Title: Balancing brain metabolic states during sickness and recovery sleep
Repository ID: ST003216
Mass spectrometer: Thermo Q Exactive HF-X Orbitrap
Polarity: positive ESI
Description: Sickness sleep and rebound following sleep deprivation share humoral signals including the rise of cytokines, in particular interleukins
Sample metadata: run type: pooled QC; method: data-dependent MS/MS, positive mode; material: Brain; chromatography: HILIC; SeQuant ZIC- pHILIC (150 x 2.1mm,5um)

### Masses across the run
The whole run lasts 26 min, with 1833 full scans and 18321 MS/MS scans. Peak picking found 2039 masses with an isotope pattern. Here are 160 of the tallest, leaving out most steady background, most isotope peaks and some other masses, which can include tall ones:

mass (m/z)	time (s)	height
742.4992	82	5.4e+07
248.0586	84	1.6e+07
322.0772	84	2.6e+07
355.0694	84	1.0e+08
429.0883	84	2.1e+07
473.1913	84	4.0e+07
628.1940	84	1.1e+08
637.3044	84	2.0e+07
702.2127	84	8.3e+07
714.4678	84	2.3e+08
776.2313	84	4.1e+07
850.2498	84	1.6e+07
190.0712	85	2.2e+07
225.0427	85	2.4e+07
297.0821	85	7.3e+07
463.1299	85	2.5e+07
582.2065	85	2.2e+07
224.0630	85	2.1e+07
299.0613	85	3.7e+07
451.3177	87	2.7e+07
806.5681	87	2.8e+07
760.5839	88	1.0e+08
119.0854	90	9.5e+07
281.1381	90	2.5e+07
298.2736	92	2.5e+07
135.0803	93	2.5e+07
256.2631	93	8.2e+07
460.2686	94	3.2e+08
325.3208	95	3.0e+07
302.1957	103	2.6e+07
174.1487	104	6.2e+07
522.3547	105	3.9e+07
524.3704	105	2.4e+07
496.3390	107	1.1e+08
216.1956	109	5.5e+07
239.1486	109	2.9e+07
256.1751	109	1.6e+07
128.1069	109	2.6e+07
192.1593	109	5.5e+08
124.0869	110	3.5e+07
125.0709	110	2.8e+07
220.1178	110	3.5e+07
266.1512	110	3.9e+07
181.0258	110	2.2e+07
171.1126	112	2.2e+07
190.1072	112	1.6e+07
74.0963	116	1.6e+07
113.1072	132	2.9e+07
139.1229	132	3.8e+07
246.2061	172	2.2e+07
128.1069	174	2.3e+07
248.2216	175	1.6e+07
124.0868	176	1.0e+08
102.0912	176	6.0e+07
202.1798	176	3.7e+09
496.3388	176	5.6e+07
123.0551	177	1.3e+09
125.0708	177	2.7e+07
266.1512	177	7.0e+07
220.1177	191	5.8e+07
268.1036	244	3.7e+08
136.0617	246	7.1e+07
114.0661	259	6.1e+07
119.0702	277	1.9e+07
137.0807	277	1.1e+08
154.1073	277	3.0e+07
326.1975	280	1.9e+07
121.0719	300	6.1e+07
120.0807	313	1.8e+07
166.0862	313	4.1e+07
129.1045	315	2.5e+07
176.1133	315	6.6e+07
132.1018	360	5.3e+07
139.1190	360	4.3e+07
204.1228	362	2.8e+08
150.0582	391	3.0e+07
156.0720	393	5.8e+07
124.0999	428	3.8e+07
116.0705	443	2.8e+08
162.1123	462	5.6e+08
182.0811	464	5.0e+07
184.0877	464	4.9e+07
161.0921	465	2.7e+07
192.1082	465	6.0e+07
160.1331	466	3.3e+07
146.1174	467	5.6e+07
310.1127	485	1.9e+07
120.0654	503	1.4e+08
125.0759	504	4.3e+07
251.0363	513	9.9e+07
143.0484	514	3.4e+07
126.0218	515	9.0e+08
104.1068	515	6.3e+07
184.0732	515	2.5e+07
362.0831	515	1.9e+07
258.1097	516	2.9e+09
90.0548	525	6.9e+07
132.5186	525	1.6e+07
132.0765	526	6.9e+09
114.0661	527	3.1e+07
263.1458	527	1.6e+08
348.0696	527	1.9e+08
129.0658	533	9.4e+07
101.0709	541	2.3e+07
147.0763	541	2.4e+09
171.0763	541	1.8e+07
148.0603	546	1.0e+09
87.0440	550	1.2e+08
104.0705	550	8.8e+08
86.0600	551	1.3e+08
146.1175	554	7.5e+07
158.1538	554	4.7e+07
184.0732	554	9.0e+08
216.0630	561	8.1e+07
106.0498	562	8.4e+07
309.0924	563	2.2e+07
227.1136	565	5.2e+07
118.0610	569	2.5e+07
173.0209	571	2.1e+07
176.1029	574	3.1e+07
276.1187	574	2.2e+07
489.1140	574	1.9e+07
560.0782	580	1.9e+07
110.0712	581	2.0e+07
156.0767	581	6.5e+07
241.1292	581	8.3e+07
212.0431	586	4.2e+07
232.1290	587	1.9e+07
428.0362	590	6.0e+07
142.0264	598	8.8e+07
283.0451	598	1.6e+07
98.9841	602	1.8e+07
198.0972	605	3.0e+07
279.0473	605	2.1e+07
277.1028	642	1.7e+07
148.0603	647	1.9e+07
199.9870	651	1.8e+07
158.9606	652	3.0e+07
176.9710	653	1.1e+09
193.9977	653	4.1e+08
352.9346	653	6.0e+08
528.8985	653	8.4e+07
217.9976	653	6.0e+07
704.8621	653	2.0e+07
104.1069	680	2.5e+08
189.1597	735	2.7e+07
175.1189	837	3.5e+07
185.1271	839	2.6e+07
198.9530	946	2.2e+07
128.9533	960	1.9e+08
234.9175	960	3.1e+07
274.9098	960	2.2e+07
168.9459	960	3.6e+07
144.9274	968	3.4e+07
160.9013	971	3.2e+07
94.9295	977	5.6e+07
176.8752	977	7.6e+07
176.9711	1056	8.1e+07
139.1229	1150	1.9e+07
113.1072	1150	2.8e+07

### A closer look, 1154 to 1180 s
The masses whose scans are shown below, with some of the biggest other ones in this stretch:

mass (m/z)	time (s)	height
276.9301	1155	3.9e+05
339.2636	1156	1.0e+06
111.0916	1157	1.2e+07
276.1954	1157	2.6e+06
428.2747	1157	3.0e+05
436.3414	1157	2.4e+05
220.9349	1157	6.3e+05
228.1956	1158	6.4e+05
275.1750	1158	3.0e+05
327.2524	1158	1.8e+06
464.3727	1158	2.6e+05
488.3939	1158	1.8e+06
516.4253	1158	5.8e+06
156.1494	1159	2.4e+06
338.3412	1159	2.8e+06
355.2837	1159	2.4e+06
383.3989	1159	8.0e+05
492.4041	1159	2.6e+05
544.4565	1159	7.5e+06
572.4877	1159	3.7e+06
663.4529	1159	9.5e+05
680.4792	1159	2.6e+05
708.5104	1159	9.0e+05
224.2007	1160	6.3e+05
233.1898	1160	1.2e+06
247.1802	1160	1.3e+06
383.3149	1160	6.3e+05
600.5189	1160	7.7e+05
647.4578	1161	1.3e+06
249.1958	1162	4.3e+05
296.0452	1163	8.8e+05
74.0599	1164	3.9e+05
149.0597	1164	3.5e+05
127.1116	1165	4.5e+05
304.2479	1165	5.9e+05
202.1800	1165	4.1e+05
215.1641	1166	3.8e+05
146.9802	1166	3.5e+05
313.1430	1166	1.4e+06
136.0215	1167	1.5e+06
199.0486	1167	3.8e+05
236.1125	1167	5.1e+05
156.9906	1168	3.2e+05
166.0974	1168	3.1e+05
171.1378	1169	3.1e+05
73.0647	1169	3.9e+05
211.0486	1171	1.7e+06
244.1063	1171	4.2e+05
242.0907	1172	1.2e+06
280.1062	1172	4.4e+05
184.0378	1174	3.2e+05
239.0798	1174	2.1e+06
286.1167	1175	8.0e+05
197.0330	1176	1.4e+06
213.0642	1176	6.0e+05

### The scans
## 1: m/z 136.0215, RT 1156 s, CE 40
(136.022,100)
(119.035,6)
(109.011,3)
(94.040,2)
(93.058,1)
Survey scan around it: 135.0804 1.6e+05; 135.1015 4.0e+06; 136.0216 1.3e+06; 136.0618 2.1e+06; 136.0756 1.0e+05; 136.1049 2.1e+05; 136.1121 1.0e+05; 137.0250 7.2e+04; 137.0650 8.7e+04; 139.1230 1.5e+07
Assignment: Tentative composition C7H6NS+. The spectrum may be mixed.

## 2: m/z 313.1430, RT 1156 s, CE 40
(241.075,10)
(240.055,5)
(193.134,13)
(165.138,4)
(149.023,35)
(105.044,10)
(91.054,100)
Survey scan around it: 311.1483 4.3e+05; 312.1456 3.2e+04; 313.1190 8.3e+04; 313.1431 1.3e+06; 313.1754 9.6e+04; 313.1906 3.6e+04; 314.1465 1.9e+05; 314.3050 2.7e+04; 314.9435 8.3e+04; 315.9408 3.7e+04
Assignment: Low-mass fragments fit 105.044 C6H5N2+, 91.054 C7H7+. Possible markers: 91.054 (benzyl or tropylium).

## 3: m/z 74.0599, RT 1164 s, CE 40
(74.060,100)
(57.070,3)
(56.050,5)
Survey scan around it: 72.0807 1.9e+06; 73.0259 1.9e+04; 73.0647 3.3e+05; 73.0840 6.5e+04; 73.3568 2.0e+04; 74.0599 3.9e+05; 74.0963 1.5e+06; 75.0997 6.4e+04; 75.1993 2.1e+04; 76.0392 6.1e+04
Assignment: Likely formula C3H7NO ([M+H]+, ion C3H8NO+). The spectrum may be mixed.
Chance of each structure for C3H7NO [M+H]+: Aminoacetone, CC(=O)CN, p=31%; other, p=69%
Peak assignments: 56.050: C3H6N+ loss of H2O; 74.060: C3H8NO+ precursor

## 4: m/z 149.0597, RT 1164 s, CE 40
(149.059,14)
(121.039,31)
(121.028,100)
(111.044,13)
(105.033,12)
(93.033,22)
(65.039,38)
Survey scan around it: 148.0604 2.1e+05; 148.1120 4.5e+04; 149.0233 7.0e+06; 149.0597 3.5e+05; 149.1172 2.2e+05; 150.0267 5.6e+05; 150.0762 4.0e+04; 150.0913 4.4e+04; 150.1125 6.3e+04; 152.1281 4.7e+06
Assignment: The ion is C9H9O2+.
Chance of each structure for C9H10O3 [M+H-H2O]+: Ethyl salicylate, CCOC(=O)c1ccccc1O, p=20%; 2-Ethoxybenzoic acid, CCOc1ccccc1C(=O)O, p=3%; other, p=77%
Peak assignments: 65.039: C5H5+ loss of C4H4O2; 93.033: C6H5O+ loss of C3H4O; 105.033: C7H5O+ loss of C2H4O; 111.044: C6H7O2+ loss of C3H2; 121.028: C7H5O2+ loss of C2H4; 149.059: C9H9O2+ precursor

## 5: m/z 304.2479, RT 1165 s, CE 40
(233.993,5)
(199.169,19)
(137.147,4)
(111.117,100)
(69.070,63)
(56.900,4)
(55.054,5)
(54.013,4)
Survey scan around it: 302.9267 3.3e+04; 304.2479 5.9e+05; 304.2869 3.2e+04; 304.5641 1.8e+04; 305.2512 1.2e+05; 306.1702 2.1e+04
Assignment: [M+NH4]+ of C16H30O4; probably 2,2,4-Trimethyl-1,3-pentadienol diisobutyrate, CC(C)C(=O)OCC(C)(C)C(OC(=O)C(C)C)C(C)C or a near isomer.
Chance of each structure for C16H30O4 [M+NH4]+: 2,2,4-Trimethyl-1,3-pentadienol diisobutyrate, CC(C)C(=O)OCC(C)(C)C(OC(=O)C(C)C)C(C)C, p=45%; other, p=55%
Peak assignments: 55.054: C4H7+; 69.070: C5H9+; 111.117: C8H15+ loss of C8H19NO4; 199.169: C12H23O2+ loss of C4H11NO2

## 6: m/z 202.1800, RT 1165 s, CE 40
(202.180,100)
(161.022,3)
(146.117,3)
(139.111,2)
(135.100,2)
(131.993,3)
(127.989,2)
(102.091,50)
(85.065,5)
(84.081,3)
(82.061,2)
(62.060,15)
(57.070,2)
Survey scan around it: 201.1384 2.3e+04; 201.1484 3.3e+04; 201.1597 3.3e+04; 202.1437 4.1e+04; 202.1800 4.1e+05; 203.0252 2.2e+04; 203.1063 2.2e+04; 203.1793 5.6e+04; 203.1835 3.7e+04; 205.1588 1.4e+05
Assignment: [M+H]+ of 4-Hydroxy-1-(2-hydroxyethyl)-2,2,6,6-tetramethylpiperidine (C11H23NO2); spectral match. CC1(C)CC(O)CC(C)(C)N1CCO.
Peak assignments: 57.070: C4H9+ loss of C7H15NO2; 62.060: C2H8NO+ loss of C9H16O; 84.081: C5H10N+ tetrahydropyridinium (piperidine type); 85.065: C5H9O+ loss of C6H15NO; 102.091: C5H12NO+ loss of C6H12O; 146.117: C7H16NO2+ loss of C4H8; 202.180: C11H24NO2+ precursor

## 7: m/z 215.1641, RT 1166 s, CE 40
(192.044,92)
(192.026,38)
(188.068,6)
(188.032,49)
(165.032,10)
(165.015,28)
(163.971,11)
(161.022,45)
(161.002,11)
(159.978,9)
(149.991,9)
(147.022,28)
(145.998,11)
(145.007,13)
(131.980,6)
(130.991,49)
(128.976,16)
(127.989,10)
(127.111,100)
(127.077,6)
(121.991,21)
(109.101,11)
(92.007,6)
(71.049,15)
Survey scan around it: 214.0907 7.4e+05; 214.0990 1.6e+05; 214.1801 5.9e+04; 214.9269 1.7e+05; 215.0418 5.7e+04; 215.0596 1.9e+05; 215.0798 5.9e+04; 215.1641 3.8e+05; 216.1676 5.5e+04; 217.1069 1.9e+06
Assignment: Tentative composition C12H23O3+. Some main peaks are unassigned, so the spectrum may be mixed. The spectrum may be mixed.

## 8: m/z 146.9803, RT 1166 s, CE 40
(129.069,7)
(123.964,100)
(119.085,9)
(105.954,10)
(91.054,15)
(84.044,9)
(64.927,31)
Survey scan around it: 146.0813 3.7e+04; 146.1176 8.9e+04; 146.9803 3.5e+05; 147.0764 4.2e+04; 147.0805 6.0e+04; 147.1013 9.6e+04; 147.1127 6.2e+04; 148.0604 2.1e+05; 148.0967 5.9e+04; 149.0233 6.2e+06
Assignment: No confident match or formula.

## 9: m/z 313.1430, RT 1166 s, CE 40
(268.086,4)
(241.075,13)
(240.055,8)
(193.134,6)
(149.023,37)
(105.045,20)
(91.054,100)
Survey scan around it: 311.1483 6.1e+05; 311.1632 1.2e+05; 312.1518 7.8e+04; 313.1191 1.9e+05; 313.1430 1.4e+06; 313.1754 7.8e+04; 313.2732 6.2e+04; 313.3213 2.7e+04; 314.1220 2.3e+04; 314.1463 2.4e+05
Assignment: Low-mass fragments fit 105.045 C6H5N2+, 91.054 C7H7+. Possible markers: 91.054 (benzyl or tropylium).

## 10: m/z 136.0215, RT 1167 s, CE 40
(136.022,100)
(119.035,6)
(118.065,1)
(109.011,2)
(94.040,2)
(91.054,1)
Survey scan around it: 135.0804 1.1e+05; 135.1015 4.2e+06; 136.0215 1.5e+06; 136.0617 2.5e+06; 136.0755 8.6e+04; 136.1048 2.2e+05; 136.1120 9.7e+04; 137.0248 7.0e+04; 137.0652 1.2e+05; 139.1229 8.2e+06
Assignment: Tentative composition C7H6NS+. The spectrum may be mixed.

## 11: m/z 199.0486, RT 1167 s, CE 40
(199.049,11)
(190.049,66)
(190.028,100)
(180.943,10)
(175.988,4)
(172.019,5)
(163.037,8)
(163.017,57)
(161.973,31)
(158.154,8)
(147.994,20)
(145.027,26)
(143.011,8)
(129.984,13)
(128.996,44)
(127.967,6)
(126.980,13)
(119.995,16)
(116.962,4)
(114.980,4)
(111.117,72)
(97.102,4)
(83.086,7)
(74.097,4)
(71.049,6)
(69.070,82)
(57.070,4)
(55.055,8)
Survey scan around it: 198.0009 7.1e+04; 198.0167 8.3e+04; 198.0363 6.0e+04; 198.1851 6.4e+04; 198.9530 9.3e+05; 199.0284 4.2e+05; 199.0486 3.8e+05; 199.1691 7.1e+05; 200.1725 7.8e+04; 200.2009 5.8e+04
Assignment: No confident match or formula. The spectrum may be mixed.

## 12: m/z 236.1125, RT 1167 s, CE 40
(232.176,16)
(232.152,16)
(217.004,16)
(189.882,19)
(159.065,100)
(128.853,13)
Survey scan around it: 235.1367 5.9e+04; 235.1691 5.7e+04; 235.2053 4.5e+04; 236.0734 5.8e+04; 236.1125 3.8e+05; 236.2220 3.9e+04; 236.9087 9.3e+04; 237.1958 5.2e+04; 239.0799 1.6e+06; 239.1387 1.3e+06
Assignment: Tentatively triacetin, CC(=O)OCC(COC(C)=O)OC(C)=O (C9H14O6, [M+NH4]+).
Chance of each structure for C9H14O6 [M+NH4]+: triacetin, CC(=O)OCC(COC(C)=O)OC(C)=O, p=53%; other, p=47%
Peak assignments: 159.065: C7H11O4+ loss of C2H7NO2

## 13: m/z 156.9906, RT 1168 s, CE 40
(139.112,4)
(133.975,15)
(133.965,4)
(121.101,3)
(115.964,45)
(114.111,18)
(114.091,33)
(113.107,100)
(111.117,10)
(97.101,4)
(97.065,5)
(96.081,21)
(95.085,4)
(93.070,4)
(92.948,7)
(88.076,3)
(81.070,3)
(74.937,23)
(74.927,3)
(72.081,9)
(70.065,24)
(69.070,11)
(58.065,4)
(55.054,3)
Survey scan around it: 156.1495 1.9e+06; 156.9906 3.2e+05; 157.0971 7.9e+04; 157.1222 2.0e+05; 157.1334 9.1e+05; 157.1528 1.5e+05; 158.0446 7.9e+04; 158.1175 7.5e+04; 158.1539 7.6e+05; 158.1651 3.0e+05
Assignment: No annotation. The spectrum may be mixed.

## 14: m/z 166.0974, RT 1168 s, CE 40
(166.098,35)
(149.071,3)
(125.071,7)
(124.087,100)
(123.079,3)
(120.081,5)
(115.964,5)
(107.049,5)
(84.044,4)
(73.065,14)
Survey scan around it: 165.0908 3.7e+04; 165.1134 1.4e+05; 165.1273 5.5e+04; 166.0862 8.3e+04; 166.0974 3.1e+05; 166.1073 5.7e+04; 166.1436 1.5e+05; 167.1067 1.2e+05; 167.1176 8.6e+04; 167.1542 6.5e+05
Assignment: Likely formula C8H11N3O ([M+H]+, ion C8H12N3O+). The spectrum may be mixed.
Peak assignments: 73.065: C4H9O+ loss of C4H3N3; 107.049: C7H7O+ loss of CH5N3; 124.087: C6H10N3+ loss of C2H2O; 125.071: C6H9N2O+ loss of C2H3N; 166.098: C8H12N3O+ precursor

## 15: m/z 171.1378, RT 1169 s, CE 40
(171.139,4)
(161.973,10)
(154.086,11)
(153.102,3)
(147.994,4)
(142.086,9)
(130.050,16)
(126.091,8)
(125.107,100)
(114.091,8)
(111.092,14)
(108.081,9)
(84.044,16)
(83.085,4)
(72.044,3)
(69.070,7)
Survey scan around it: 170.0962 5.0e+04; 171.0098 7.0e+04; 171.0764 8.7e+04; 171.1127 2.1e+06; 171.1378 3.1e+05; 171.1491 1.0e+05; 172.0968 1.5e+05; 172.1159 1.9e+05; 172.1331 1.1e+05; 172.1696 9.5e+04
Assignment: Tentative composition C10H19O2+. The spectrum may be mixed.

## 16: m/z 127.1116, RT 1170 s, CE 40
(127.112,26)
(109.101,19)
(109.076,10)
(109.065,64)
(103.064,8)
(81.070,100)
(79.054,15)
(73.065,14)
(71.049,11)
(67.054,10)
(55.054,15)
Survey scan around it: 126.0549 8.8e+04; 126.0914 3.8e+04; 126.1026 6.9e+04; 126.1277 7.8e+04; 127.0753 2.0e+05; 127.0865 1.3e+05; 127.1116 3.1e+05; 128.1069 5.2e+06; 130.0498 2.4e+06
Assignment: The ion is C8H15O+. May be an in-source fragment.
Peak assignments: 55.054: C4H7+ loss of C4H8O; 67.054: C5H7+ loss of C3H8O; 71.049: C4H7O+ loss of C4H8; 73.065: C4H9O+ loss of C4H6; 79.054: C6H7+; 81.070: C6H9+ loss of C2H6O; 109.101: C8H13+ loss of H2O; 127.112: C8H15O+ precursor

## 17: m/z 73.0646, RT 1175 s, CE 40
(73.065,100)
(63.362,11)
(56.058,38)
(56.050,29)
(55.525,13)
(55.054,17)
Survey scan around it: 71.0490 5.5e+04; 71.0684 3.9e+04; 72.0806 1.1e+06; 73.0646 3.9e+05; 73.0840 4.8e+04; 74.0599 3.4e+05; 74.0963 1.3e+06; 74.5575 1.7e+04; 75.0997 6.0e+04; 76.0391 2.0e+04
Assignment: The ion is C4H9O+. May be an in-source fragment.

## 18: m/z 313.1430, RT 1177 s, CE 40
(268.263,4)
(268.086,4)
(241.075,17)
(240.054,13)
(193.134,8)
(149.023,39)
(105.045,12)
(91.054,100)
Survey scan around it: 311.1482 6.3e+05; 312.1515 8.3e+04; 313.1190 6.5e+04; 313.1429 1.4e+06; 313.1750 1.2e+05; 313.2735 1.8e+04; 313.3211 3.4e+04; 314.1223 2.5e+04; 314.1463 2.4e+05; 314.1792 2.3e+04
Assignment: Low-mass fragments fit 105.045 C6H5N2+, 91.054 C7H7+. Possible markers: 91.054 (benzyl or tropylium).

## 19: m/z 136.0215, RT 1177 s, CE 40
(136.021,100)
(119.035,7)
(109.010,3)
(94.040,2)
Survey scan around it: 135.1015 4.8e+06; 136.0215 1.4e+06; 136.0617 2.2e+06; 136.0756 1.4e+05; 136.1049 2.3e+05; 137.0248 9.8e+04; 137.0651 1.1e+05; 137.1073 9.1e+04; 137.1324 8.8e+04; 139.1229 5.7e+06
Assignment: Tentative composition C7H6NS+. The spectrum may be mixed.

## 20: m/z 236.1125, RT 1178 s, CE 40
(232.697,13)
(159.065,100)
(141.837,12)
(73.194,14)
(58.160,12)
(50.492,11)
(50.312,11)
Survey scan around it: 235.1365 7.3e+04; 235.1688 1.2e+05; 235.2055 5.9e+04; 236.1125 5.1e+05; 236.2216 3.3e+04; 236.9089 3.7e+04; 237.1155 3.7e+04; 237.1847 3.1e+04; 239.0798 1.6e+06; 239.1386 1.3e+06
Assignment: [M+NH4]+ of C9H14O6; a weak lead is triacetin, CC(=O)OCC(COC(C)=O)OC(C)=O or something close to it. A better scan would help confirm this.
Chance of each structure for C9H14O6 [M+NH4]+: triacetin, CC(=O)OCC(COC(C)=O)OC(C)=O, p=48%; other, p=52%
Peak assignments: 159.065: C7H11O4+ loss of C2H7NO2

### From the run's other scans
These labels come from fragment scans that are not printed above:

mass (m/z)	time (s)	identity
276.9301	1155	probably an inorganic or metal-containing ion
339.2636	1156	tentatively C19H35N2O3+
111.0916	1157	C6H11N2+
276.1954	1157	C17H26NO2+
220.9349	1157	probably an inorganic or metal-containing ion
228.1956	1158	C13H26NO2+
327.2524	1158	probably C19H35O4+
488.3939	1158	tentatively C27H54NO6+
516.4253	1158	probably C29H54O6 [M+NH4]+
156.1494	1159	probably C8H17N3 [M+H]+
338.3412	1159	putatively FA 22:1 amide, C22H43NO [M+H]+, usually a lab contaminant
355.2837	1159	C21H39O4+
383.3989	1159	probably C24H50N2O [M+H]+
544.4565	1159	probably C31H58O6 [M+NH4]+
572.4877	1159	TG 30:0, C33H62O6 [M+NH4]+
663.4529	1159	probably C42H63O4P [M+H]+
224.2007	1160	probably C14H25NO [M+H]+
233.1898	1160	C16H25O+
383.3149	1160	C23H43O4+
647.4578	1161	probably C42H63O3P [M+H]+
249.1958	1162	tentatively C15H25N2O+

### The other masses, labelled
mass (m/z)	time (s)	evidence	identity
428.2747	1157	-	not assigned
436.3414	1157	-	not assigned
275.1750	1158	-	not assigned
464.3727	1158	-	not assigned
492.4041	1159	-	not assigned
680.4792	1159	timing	probably [M+NH4]+ of the molecule that gives 663.4529 (C42H63O4P)
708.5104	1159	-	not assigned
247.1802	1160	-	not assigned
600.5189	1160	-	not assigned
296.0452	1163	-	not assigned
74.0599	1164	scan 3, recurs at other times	probably C3H7NO [M+H]+ (the spectrum may be mixed) (perhaps background, or a peak's tail)
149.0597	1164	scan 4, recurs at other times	C9H9O2+ (perhaps background, or a peak's tail)
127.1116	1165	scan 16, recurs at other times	C8H15O+ (perhaps background, or a peak's tail)
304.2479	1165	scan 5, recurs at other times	likely 2,2,4-Trimethyl-1,3-pentadienol diisobutyrate or an isomer, C16H30O4 [M+NH4]+, usually a lab contaminant (perhaps background, or a peak's tail)
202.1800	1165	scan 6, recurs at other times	putatively 4-Hydroxy-1-(2-hydroxyethyl)-2,2,6,6-tetramethylpiperidine, C11H23NO2 [M+H]+, usually a lab contaminant (perhaps background, or a peak's tail)
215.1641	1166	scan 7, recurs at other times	tentatively C12H23O3+ (the spectrum may be mixed) (perhaps background, or a peak's tail)
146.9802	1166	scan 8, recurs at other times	not assigned (perhaps background, or a peak's tail)
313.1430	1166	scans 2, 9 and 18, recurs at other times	not assigned (perhaps background, or a peak's tail)
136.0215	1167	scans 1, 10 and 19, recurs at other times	tentatively C7H6NS+ (the spectrum may be mixed) (perhaps background, or a peak's tail)
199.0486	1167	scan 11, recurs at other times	not assigned (perhaps background, or a peak's tail)
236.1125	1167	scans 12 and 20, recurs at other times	tentatively triacetin, C9H14O6 [M+NH4]+ (perhaps background, or a peak's tail)
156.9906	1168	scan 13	not assigned
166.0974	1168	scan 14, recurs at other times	probably C8H11N3O [M+H]+ (the spectrum may be mixed) (perhaps background, or a peak's tail)
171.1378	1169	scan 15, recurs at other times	tentatively C10H19O2+ (the spectrum may be mixed) (perhaps background, or a peak's tail)
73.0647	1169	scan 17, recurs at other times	probably C4H9O+ (perhaps background, or a peak's tail)
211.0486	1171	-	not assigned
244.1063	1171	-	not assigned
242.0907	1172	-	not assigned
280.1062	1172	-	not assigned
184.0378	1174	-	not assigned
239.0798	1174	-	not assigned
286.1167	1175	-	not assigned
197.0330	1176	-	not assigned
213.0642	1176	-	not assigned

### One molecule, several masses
- At 1159 s, 2 masses probably come from one molecule, C42H63O4P: 663.4529 [M+H]+ and 680.4792 [M+NH4]+.